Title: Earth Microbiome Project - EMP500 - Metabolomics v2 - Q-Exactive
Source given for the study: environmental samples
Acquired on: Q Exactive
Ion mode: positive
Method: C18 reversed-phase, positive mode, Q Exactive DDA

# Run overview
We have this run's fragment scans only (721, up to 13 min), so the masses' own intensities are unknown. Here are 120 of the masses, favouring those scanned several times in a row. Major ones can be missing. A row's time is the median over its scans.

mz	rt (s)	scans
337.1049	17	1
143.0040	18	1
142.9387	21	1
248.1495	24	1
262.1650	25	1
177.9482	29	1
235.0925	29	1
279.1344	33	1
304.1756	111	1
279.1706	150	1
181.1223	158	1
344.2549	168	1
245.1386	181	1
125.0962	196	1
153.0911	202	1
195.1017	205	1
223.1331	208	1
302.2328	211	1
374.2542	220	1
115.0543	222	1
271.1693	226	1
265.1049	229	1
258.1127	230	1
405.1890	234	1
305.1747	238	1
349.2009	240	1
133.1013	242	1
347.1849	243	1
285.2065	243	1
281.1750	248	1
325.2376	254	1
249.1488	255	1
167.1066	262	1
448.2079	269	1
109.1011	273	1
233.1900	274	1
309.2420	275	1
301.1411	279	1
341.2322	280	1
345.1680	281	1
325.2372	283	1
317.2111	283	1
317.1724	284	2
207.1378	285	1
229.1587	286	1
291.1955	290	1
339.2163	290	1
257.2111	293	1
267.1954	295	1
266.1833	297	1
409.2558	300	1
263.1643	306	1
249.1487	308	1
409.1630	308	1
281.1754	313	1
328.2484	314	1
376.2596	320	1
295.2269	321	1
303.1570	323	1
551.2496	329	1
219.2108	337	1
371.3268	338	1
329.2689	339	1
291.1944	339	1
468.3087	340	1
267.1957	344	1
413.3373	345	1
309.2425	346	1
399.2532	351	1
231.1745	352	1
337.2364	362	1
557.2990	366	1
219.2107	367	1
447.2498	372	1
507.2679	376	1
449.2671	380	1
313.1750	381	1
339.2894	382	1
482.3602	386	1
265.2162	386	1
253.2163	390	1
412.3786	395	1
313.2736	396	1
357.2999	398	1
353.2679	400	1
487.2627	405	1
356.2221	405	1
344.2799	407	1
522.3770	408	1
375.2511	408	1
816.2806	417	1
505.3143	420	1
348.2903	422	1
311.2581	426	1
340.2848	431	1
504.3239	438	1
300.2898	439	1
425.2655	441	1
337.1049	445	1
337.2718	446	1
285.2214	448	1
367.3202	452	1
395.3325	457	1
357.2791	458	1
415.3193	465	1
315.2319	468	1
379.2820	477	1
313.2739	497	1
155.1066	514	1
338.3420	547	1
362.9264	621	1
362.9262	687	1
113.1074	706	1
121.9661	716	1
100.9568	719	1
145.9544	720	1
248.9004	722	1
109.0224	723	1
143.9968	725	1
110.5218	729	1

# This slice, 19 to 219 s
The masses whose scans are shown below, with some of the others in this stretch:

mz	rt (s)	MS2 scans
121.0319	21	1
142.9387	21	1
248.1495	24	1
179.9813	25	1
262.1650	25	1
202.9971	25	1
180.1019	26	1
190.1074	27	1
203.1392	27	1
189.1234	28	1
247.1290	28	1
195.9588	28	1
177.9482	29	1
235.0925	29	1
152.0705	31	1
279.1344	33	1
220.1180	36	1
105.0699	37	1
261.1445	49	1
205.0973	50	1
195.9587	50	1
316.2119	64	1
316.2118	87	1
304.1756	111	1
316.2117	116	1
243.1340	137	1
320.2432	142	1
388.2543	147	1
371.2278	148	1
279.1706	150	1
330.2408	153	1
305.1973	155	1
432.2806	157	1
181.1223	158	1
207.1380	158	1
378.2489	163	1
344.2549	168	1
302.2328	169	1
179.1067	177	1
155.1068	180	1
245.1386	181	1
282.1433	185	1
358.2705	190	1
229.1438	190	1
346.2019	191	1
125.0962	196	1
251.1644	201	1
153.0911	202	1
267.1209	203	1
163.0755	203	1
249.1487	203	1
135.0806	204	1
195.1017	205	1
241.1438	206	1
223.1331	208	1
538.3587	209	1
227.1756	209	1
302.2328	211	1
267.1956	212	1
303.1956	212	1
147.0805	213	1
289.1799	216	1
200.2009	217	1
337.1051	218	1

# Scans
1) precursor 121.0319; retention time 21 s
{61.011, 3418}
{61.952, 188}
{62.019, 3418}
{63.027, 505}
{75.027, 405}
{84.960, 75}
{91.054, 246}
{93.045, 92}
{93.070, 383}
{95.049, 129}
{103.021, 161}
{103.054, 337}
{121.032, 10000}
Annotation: C4H9O2S+; most likely C4H8O2S as [M+H]+. No structure assigned. Estimated probability 0.95. Likely class: Carboxylic acids and derivatives.
Peaks: 61.011 C2H5S+ (loss of C2H4O2); 63.027 C2H7S+ (loss of C2H2O2); 75.027 C3H7S+ (loss of CH2O2); 103.021 C4H7OS+ (loss of H2O); 121.032 C4H9O2S+ (precursor)

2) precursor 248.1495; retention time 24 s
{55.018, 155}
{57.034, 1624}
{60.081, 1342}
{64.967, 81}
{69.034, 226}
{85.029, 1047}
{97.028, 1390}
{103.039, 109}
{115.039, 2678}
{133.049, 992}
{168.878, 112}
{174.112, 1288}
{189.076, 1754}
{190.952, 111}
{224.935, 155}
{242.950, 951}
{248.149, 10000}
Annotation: Ion formula C11H22NO5+; adduct and structure open. Estimated probability 0.96.
Peaks: 55.018 C3H3O+ (loss of C8H19NO4); 57.034 C3H5O+ (loss of C8H17NO4); 60.081 C3H10N+ (loss of C8H12O5); 69.034 C4H5O+ (loss of C7H17NO4); 85.029 C4H5O2+ (loss of C7H17NO3); 97.028 C5H5O2+; 103.039 C4H7O3+ (loss of C7H15NO2); 115.039 C5H7O3+ (loss of C6H15NO2); 133.049 C5H9O4+ (loss of C6H13NO); 174.112 C8H16NO3+ (loss of C3H6O2); 189.076 C8H13O5+ (loss of C3H9N); 248.149 C11H22NO5+ (precursor)

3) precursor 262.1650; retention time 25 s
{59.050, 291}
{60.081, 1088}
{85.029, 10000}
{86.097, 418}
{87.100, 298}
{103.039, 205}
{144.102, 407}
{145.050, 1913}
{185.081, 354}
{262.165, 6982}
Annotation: CAR 5:0;O, C12H23NO5, [M+H]+; acylcarnitine by its class-specific fragments.
Peaks: 60.081 C3H10N+; 85.029 C4H5O2+ (loss of C8H19NO3); 86.097 C5H12N+ (loss of C7H12O5); 144.102 C7H14NO2+ (loss of C5H10O3); 145.050 C6H9O4+ (loss of C6H15NO); 262.165 C12H24NO5+ (precursor)

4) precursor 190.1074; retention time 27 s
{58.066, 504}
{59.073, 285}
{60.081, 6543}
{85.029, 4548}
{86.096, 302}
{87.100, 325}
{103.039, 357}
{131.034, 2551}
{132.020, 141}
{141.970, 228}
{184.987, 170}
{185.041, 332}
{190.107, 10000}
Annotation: Ion formula C8H16NO4+; adduct and structure open. Estimated probability 1.00.
Peaks: 58.066 C3H8N+ (loss of C5H8O4); 60.081 C3H10N+ (loss of C5H6O4); 85.029 C4H5O2+ (loss of C4H11NO2); 86.096 C5H12N+ (loss of C3H4O4); 103.039 C4H7O3+ (loss of C4H9NO); 131.034 C5H7O4+ (loss of C3H9N); 190.107 C8H16NO4+ (precursor)

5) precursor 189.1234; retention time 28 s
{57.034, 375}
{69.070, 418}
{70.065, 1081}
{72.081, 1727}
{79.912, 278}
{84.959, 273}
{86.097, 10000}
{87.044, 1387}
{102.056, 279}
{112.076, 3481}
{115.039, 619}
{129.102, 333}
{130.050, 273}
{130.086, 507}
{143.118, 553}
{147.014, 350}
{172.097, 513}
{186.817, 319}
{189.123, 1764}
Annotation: C8H17N2O3+; most likely C8H16N2O3 as [M+H]+. No structure assigned. Estimated probability 0.89.
Peaks: 69.070 C5H9+ (loss of C3H8N2O3); 70.065 C4H8N+ (loss of C4H9NO3); 72.081 C4H10N+ (loss of C4H7NO3); 86.097 C5H12N+ (loss of C3H5NO3); 87.044 C4H7O2+ (loss of C4H10N2O); 112.076 C6H10NO+ (loss of C2H7NO2); 115.039 C5H7O3+ (loss of C3H10N2); 130.086 C6H12NO2+ (loss of C2H5NO); 143.118 C7H15N2O+ (loss of CH2O2); 172.097 C8H14NO3+ (loss of NH3); 189.123 C8H17N2O3+ (precursor)

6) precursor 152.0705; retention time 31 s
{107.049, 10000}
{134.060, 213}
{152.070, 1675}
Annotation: Ion formula C8H10NO2+; adduct and structure open. Estimated probability 1.00.
Peaks: 107.049 C7H7O+ (loss of CH3NO); 152.070 C8H10NO2+ (precursor)

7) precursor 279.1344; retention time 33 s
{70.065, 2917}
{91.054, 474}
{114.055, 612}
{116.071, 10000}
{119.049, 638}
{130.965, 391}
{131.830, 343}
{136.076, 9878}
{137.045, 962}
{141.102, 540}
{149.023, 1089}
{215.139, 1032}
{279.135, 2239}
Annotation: Level 2: tyrosyl-proline | C14H18N2O4 | [M+H]+ | NC(Cc1ccc(O)cc1)C(=O)N1CCCC1C(=O)O.
Peaks: 70.065 C4H8N+ pyrrolinium (proline/pyrrolidine immonium); 91.054 C7H7+ benzyl/tropylium; 114.055 C5H8NO2+ (loss of C9H11NO2); 116.071 C5H10NO2+ (loss of C9H9NO2); 119.049 C8H7O+ (loss of C6H12N2O3); 136.076 C8H10NO+ tyrosine immonium; 279.135 C14H19N2O4+ (precursor)

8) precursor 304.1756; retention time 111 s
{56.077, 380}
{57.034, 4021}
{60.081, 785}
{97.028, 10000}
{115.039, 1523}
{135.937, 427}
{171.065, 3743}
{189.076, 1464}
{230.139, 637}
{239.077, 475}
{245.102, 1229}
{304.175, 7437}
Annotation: Ion formula C14H26NO6+; adduct and structure open. Estimated probability 0.93.
Peaks: 57.034 C3H5O+; 60.081 C3H10N+; 97.028 C5H5O2+; 115.039 C5H7O3+ (loss of C9H19NO3); 171.065 C8H11O4+ (loss of C6H15NO2); 189.076 C8H13O5+ (loss of C6H13NO); 230.139 C11H20NO4+ (loss of C3H6O2); 245.102 C11H17O6+ (loss of C3H9N); 304.175 C14H26NO6+ (precursor)

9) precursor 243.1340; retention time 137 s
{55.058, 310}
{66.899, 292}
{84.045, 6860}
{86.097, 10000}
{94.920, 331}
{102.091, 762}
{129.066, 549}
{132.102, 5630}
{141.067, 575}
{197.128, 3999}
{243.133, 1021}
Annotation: Ion formula C11H19N2O4+; adduct and structure open. Estimated probability 1.00. Likely class: Carboxylic acids and derivatives.
Peaks: 84.045 C4H6NO+ (loss of C7H13NO3); 86.097 C5H12N+ (loss of C6H7NO4); 102.091 C5H12NO+ (loss of C6H7NO3); 129.066 C5H9N2O2+ (loss of C6H10O2); 132.102 C6H14NO2+ (loss of C5H5NO2); 141.067 C6H9N2O2+ (loss of C5H10O2); 197.128 C10H17N2O2+ (loss of CH2O2); 243.133 C11H19N2O4+ (precursor)

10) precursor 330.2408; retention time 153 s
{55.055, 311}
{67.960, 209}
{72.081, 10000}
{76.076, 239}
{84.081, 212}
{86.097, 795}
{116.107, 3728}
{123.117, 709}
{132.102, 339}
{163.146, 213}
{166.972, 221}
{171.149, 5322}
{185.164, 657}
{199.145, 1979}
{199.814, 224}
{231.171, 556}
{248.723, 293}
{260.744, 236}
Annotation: Ion formula C19H33NNaO2+; adduct and structure open. Another ion of the same compound would help confirm this. Estimated probability 0.95.
Peaks: 72.081 C4H10N+; 86.097 C5H12N+; 116.107 C6H14NO+; 123.117 C9H15+

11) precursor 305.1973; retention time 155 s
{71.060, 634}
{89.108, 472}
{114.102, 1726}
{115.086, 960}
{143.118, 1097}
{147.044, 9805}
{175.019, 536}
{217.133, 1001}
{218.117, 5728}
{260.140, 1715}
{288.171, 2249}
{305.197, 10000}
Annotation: C16H25N4O2+; most likely C16H24N4O2 as [M+H]+. No structure assigned. Estimated probability 0.97. Likely class: Cinnamic acids and derivatives.
Peaks: 71.060 C3H7N2+; 89.108 C4H13N2+; 114.102 C5H12N3+ (loss of C11H13NO2); 115.086 C5H11N2O+ (loss of C11H14N2O); 143.118 C7H15N2O+ (loss of C9H10N2O); 147.044 C9H7O2+ (loss of C7H18N4); 217.133 C13H17N2O+ (loss of C3H8N2O); 218.117 C13H16NO2+ (loss of C3H9N3); 260.140 C14H18N3O2+ (loss of C2H7N); 288.171 C16H22N3O2+ (loss of NH3); 305.197 C16H25N4O2+ (precursor)

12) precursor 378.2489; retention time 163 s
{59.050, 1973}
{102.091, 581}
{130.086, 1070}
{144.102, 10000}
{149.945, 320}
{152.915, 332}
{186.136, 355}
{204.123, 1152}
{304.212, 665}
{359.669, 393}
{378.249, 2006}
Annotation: Tentative composition C19H32N5O3+. A better scan would help confirm this. Estimated probability 0.66.
Peaks: 59.050 C3H7O+; 102.091 C5H12NO+; 130.086 C6H12NO2+; 144.102 C7H14NO2+; 378.249 C19H32N5O3+ (precursor)

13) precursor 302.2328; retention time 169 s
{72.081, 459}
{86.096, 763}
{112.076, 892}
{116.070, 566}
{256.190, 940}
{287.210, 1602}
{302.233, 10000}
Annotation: Tentative composition C16H32NO4+. This spectrum alone may not be enough to confirm it. Estimated probability 0.62.
Peaks: 256.190 C14H26NO3+ (loss of C2H6O); 302.233 C16H32NO4+ (precursor)

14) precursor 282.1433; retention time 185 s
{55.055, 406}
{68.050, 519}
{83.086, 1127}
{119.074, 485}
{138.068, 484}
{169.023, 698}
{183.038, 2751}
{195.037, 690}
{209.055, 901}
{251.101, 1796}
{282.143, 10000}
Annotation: Losses from the precursor: CH5N to 251.101. By mass alone: 83.086 C6H11+, 68.050 C4H6N+. No formula scored well. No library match.

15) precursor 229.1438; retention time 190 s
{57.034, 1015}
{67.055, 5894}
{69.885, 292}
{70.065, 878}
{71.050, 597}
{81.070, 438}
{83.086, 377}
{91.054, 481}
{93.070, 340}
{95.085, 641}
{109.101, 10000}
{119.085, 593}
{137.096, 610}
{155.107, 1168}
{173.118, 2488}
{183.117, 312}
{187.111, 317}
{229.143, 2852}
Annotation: C12H21O4+; most likely C12H20O4 as [M+H]+. No structure assigned. Estimated probability 0.98.
Peaks: 57.034 C3H5O+ (loss of C9H16O3); 67.055 C5H7+ (loss of C7H14O4); 71.050 C4H7O+ (loss of C8H14O3); 81.070 C6H9+ (loss of C6H12O4); 91.054 C7H7+; 95.085 C7H11+ (loss of C5H10O4); 109.101 C8H13+ (loss of C4H8O4); 119.085 C9H11+; 137.096 C9H13O+ (loss of C3H8O3); 155.107 C9H15O2+ (loss of C3H6O2); 173.118 C9H17O3+ (loss of C3H4O); 229.143 C12H21O4+ (precursor)

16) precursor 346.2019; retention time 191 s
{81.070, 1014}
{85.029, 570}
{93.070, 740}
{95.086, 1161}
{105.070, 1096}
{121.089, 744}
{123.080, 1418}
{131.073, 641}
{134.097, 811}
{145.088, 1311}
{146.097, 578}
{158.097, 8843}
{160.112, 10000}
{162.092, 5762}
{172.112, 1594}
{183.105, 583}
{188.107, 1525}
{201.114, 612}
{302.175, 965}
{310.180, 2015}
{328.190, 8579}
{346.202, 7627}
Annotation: Tentative composition C20H28NO4+. Estimated probability 0.56.
Peaks: 81.070 C6H9+; 85.029 C4H5O2+; 93.070 C7H9+; 95.086 C7H11+; 105.070 C8H9+; 123.080 C8H11O+; 134.097 C9H12N+; 145.088 C10H11N+•; 146.097 C10H12N+; 158.097 C11H12N+ (loss of C9H16O4); 160.112 C11H14N+ (loss of C9H14O4); 162.092 C10H12NO+ (loss of C10H16O3); 172.112 C12H14N+ (loss of C8H14O4); 188.107 C12H14NO+ (loss of C8H14O3); 302.175 C18H24NO3+ (loss of C2H4O); 310.180 C20H24NO2+ (loss of 2 H2O); 328.190 C20H26NO3+ (loss of H2O); 346.202 C20H28NO4+ (precursor)

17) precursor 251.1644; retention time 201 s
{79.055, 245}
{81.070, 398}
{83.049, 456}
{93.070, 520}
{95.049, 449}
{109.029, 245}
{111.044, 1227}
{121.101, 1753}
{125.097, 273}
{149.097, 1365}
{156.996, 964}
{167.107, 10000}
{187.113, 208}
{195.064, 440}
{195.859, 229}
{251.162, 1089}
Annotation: C15H23O3+; most likely C15H22O3 as [M+H]+. No structure assigned. Estimated probability 0.82.
Peaks: 83.049 C5H7O+ (loss of C10H16O2); 93.070 C7H9+ (loss of C8H14O3); 95.049 C6H7O+ (loss of C9H16O2); 111.044 C6H7O2+ (loss of C9H16O); 149.097 C10H13O+ (loss of C5H10O2); 167.107 C10H15O2+ (loss of C5H8O); 251.162 C15H23O3+ (precursor)

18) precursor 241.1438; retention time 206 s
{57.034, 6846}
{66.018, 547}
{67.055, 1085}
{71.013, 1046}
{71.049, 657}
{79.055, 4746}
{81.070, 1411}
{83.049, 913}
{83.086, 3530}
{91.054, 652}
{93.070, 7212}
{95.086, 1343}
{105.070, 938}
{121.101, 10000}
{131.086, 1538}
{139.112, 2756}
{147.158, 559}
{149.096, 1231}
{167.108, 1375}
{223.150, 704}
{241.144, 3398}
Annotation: Ion formula C13H21O4+; adduct and structure open. Estimated probability 0.99.
Peaks: 57.034 C3H5O+ (loss of C10H16O3); 67.055 C5H7+ (loss of C8H14O4); 71.013 C3H3O2+ (loss of C10H18O2); 71.049 C4H7O+ (loss of C9H14O3); 79.055 C6H7+ (loss of C7H14O4); 81.070 C6H9+ (loss of C7H12O4); 83.049 C5H7O+ (loss of C8H14O3); 83.086 C6H11+ (loss of C7H10O4); 91.054 C7H7+ (loss of C6H14O4); 93.070 C7H9+ (loss of C6H12O4); 95.086 C7H11+ (loss of C6H10O4); 105.070 C8H9+ (loss of C5H12O4); 131.086 C10H11+; 139.112 C9H15O+ (loss of C4H6O3); 149.096 C10H13O+ (loss of C3H8O3); 241.144 C13H21O4+ (precursor)

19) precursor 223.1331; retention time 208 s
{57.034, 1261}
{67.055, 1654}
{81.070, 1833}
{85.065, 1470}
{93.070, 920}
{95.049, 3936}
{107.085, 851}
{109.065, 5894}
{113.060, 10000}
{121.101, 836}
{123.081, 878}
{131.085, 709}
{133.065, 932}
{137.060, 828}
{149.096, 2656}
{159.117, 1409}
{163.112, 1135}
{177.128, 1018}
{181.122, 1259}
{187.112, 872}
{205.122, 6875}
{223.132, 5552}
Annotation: Ion formula C13H19O3+; adduct and structure open. Estimated probability 1.00.
Peaks: 57.034 C3H5O+ (loss of C10H14O2); 67.055 C5H7+ (loss of C8H12O3); 81.070 C6H9+ (loss of C7H10O3); 85.065 C5H9O+ (loss of C8H10O2); 93.070 C7H9+ (loss of C6H10O3); 95.049 C6H7O+ (loss of C7H12O2); 107.085 C8H11+ (loss of C5H8O3); 109.065 C7H9O+ (loss of C6H10O2); 113.060 C6H9O2+ (loss of C7H10O); 123.081 C8H11O+ (loss of C5H8O2); 131.085 C10H11+ (loss of C3H8O3); 133.065 C9H9O+ (loss of C4H10O2); 137.060 C8H9O2+ (loss of C5H10O); 149.096 C10H13O+ (loss of C3H6O2); 159.117 C12H15+ (loss of CH2O2 + H2O); 163.112 C11H15O+ (loss of C2H4O2); 177.128 C12H17O+ (loss of CH2O2); 181.122 C11H17O2+ (loss of C2H2O); 187.112 C13H15O+ (loss of 2 H2O); 205.122 C13H17O2+ (loss of H2O); 223.132 C13H19O3+ (precursor)

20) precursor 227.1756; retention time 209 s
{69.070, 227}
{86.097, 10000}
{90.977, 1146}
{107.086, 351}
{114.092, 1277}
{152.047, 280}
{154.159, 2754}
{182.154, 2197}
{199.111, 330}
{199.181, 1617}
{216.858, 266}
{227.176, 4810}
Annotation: C12H23N2O2+; most likely C12H22N2O2 as [M+H]+. No structure assigned. Estimated probability 0.97. Likely class: Carboxylic acids and derivatives.
Peaks: 86.097 C5H12N+ (loss of C7H11NO2); 114.092 C6H12NO+ (loss of C6H11NO); 154.159 C10H20N+ (loss of C2H3NO2); 182.154 C11H20NO+ (loss of CH3NO); 199.181 C11H23N2O+ (loss of CO); 227.176 C12H23N2O2+ (precursor)
Structure candidates for C12H22N2O2 [M+H]+, most likely first: Cyclo(L-leucyl-leucyl), CC(C)CC1NC(=O)C(CC(C)C)NC1=O, p=0.51; Cyclo-(Leu-Ile), CCC(C)C1N=C(O)C(CC(C)C)N=C1O, p=0.04; something else, p=0.45

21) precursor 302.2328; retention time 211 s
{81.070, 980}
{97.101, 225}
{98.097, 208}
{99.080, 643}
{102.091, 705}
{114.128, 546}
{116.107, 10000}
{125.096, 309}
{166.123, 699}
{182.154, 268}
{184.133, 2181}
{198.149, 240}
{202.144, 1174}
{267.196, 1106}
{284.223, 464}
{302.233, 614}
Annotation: Ion formula C16H32NO4+; adduct and structure open. Estimated probability 0.99.
Peaks: 81.070 C6H9+; 99.080 C6H11O+; 102.091 C5H12NO+; 114.128 C7H16N+ (loss of C9H16O4); 116.107 C6H14NO+ (loss of C10H18O3); 166.123 C10H16NO+; 184.133 C10H18NO2+ (loss of C6H14O2); 202.144 C10H20NO3+ (loss of C6H12O); 267.196 C16H27O3+ (loss of H2O + NH3); 284.223 C16H30NO3+ (loss of H2O); 302.233 C16H32NO4+ (precursor)

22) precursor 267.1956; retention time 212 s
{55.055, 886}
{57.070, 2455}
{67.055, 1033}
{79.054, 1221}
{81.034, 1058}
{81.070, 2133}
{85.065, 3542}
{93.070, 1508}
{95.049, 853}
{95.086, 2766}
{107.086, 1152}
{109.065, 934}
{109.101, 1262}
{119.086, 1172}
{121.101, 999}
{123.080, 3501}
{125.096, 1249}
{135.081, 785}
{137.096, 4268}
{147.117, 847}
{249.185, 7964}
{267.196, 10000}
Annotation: C16H27O3+; most likely C16H26O3 as [M+H]+. No structure assigned. Estimated probability 0.79.
Peaks: 55.055 C4H7+; 57.070 C4H9+; 67.055 C5H7+; 79.054 C6H7+ (loss of C10H20O3); 81.034 C5H5O+ (loss of C11H22O2); 81.070 C6H9+ (loss of C10H18O3); 85.065 C5H9O+ (loss of C11H18O2); 93.070 C7H9+ (loss of C9H18O3); 95.049 C6H7O+ (loss of C10H20O2); 95.086 C7H11+ (loss of C9H16O3); 107.086 C8H11+ (loss of C8H16O3); 109.065 C7H9O+ (loss of C9H18O2); 109.101 C8H13+ (loss of C8H14O3); 119.086 C9H11+ (loss of C7H16O3); 123.080 C8H11O+ (loss of C8H16O2); 125.096 C8H13O+ (loss of C8H14O2); 135.081 C9H11O+ (loss of C7H16O2); 137.096 C9H13O+ (loss of C7H14O2); 147.117 C11H15+ (loss of C5H12O3); 249.185 C16H25O2+ (loss of H2O); 267.196 C16H27O3+ (precursor)
Structure candidates for C16H26O3 [M+H]+, most likely first: 9-(5-propylfuran-2-yl)nonanoic acid, CCCc1ccc(CCCCCCCCC(=O)O)o1, p=0.24; 5-Butyl-2-furanoctanoic acid, CCCCc1ccc(CCCCCCCC(=O)O)o1, p=0.13; something else, p=0.63

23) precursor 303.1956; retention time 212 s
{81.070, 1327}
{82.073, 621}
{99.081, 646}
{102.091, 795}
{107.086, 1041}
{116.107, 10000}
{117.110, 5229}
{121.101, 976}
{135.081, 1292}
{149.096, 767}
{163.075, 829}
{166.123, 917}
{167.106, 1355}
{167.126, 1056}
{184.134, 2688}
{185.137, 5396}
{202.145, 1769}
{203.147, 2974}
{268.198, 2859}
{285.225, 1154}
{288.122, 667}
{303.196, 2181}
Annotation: Tentative composition C19H27O3+. Some main peaks are unassigned, so the spectrum may be mixed.

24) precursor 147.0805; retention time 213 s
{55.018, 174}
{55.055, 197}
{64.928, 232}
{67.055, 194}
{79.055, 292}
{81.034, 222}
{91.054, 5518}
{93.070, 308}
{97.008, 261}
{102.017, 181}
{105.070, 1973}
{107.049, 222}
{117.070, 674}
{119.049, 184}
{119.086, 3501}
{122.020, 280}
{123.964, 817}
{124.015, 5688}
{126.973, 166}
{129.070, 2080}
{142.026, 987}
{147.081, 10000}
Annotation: Ion formula C10H11O+; adduct and structure open. Estimated probability 1.00.
Peaks: 79.055 C6H7+ (loss of C4H4O); 91.054 C7H7+ (loss of C3H4O); 93.070 C7H9+ (loss of C3H2O); 105.070 C8H9+ (loss of C2H2O); 117.070 C9H9+ (loss of CH2O); 119.086 C9H11+ (loss of CO); 129.070 C10H9+ (loss of H2O); 147.081 C10H11O+ (precursor)

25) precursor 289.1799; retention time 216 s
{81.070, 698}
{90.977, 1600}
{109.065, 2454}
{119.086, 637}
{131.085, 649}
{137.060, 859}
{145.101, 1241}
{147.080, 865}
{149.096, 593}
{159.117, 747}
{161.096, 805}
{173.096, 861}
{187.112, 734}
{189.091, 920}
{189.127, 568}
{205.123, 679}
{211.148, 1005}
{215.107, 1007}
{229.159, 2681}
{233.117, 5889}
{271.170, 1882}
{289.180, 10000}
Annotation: Ion formula C18H25O3+; adduct and structure open. Estimated probability 0.99.
Peaks: 81.070 C6H9+; 109.065 C7H9O+ (loss of C11H16O2); 119.086 C9H11+ (loss of C9H14O3); 131.085 C10H11+ (loss of C8H14O3); 137.060 C8H9O2+ (loss of C10H16O); 145.101 C11H13+ (loss of C7H12O3); 147.080 C10H11O+ (loss of C8H14O2); 149.096 C10H13O+ (loss of C8H12O2); 159.117 C12H15+ (loss of C6H10O3); 161.096 C11H13O+ (loss of C7H12O2); 173.096 C12H13O+ (loss of C6H12O2); 187.112 C13H15O+ (loss of C5H10O2); 189.091 C12H13O2+ (loss of C6H12O); 189.127 C13H17O+ (loss of C5H8O2); 205.123 C13H17O2+ (loss of C5H8O); 211.148 C16H19+ (loss of C2H6O3); 215.107 C14H15O2+ (loss of C4H10O); 229.159 C16H21O+ (loss of C2H4O2); 233.117 C14H17O3+ (loss of C4H8); 271.170 C18H23O2+ (loss of H2O); 289.180 C18H25O3+ (precursor)

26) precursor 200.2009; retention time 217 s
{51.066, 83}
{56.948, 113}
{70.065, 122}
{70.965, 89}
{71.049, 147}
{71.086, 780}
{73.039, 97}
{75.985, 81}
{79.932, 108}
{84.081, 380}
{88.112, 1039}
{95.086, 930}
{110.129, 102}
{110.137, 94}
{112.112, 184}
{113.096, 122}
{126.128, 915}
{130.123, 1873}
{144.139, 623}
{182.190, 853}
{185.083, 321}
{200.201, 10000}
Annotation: C12H26NO+; most likely C12H25NO as [M+H]+. No structure assigned. Estimated probability 0.96.
Peaks: 70.065 C4H8N+ (loss of C8H18O); 71.049 C4H7O+ (loss of C8H19N); 71.086 C5H11+ (loss of C7H15NO); 84.081 C5H10N+ (loss of C7H16O); 88.112 C5H14N+ (loss of C7H12O); 95.086 C7H11+; 112.112 C7H14N+ (loss of C5H12O); 113.096 C7H13O+ (loss of C5H13N); 126.128 C8H16N+ (loss of C4H10O); 130.123 C7H16NO+ (loss of C5H10); 144.139 C8H18NO+ (loss of C4H8); 182.190 C12H24N+ (loss of H2O); 200.201 C12H26NO+ (precursor)

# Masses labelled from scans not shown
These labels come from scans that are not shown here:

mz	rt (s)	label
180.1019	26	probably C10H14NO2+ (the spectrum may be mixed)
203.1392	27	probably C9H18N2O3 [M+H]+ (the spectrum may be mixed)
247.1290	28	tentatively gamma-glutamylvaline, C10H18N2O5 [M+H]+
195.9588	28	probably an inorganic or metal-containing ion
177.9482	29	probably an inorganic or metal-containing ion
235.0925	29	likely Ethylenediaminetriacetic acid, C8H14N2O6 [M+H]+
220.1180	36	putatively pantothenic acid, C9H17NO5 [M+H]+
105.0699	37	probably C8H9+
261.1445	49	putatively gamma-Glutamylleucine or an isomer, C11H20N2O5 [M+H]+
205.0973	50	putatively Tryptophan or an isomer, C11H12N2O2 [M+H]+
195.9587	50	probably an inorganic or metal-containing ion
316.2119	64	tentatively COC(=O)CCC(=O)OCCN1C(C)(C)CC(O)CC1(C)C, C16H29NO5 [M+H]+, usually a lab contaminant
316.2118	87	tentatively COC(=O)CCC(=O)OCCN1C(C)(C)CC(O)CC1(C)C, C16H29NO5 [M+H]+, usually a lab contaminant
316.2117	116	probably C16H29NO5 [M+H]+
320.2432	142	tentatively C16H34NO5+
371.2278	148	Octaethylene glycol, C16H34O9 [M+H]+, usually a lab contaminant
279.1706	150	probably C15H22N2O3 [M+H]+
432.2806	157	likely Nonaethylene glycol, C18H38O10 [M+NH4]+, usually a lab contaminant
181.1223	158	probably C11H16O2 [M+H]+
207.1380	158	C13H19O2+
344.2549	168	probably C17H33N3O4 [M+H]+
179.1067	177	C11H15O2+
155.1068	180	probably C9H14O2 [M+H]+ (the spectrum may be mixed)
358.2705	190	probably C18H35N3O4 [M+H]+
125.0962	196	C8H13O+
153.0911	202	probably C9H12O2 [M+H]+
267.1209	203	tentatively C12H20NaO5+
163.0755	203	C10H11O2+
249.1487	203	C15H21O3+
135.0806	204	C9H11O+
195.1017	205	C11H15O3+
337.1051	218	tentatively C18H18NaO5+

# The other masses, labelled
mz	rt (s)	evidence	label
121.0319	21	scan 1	probably C4H8O2S [M+H]+
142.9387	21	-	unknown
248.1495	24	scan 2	C11H22NO5+
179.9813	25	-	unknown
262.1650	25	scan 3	CAR 5:0;O, C12H23NO5 [M+H]+
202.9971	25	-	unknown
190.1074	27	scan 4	C8H16NO4+
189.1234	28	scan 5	probably C8H16N2O3 [M+H]+
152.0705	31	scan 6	C8H10NO2+
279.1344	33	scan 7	putatively tyrosyl-proline, C14H18N2O4 [M+H]+
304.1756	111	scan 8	C14H26NO6+
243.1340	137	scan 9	C11H19N2O4+
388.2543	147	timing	probably [M+NH4]+ of the molecule that gives 371.2278 (Octaethylene glycol), usually a lab contaminant
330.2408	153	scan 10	probably C19H33NNaO2+
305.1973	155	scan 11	probably C16H24N4O2 [M+H]+
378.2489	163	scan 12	tentatively C19H32N5O3+
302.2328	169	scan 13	tentatively C16H32NO4+
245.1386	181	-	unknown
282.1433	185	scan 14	unknown
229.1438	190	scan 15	probably C12H20O4 [M+H]+
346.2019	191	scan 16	tentatively C20H28NO4+
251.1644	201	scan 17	probably C15H22O3 [M+H]+
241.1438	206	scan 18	C13H21O4+
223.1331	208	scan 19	C13H19O3+
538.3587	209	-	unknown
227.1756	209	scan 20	probably C12H22N2O2 [M+H]+
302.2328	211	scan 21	C16H32NO4+
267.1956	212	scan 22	probably C16H26O3 [M+H]+
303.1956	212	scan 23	tentatively C19H27O3+ (the spectrum may be mixed)
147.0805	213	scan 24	C10H11O+
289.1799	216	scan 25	C18H25O3+
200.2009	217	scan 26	probably C12H25NO [M+H]+

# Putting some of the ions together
- At 148 s, 2 masses probably come from one molecule, Octaethylene glycol (C16H34O9), usually a lab contaminant: 371.2278 [M+H]+ and 388.2543 [M+NH4]+.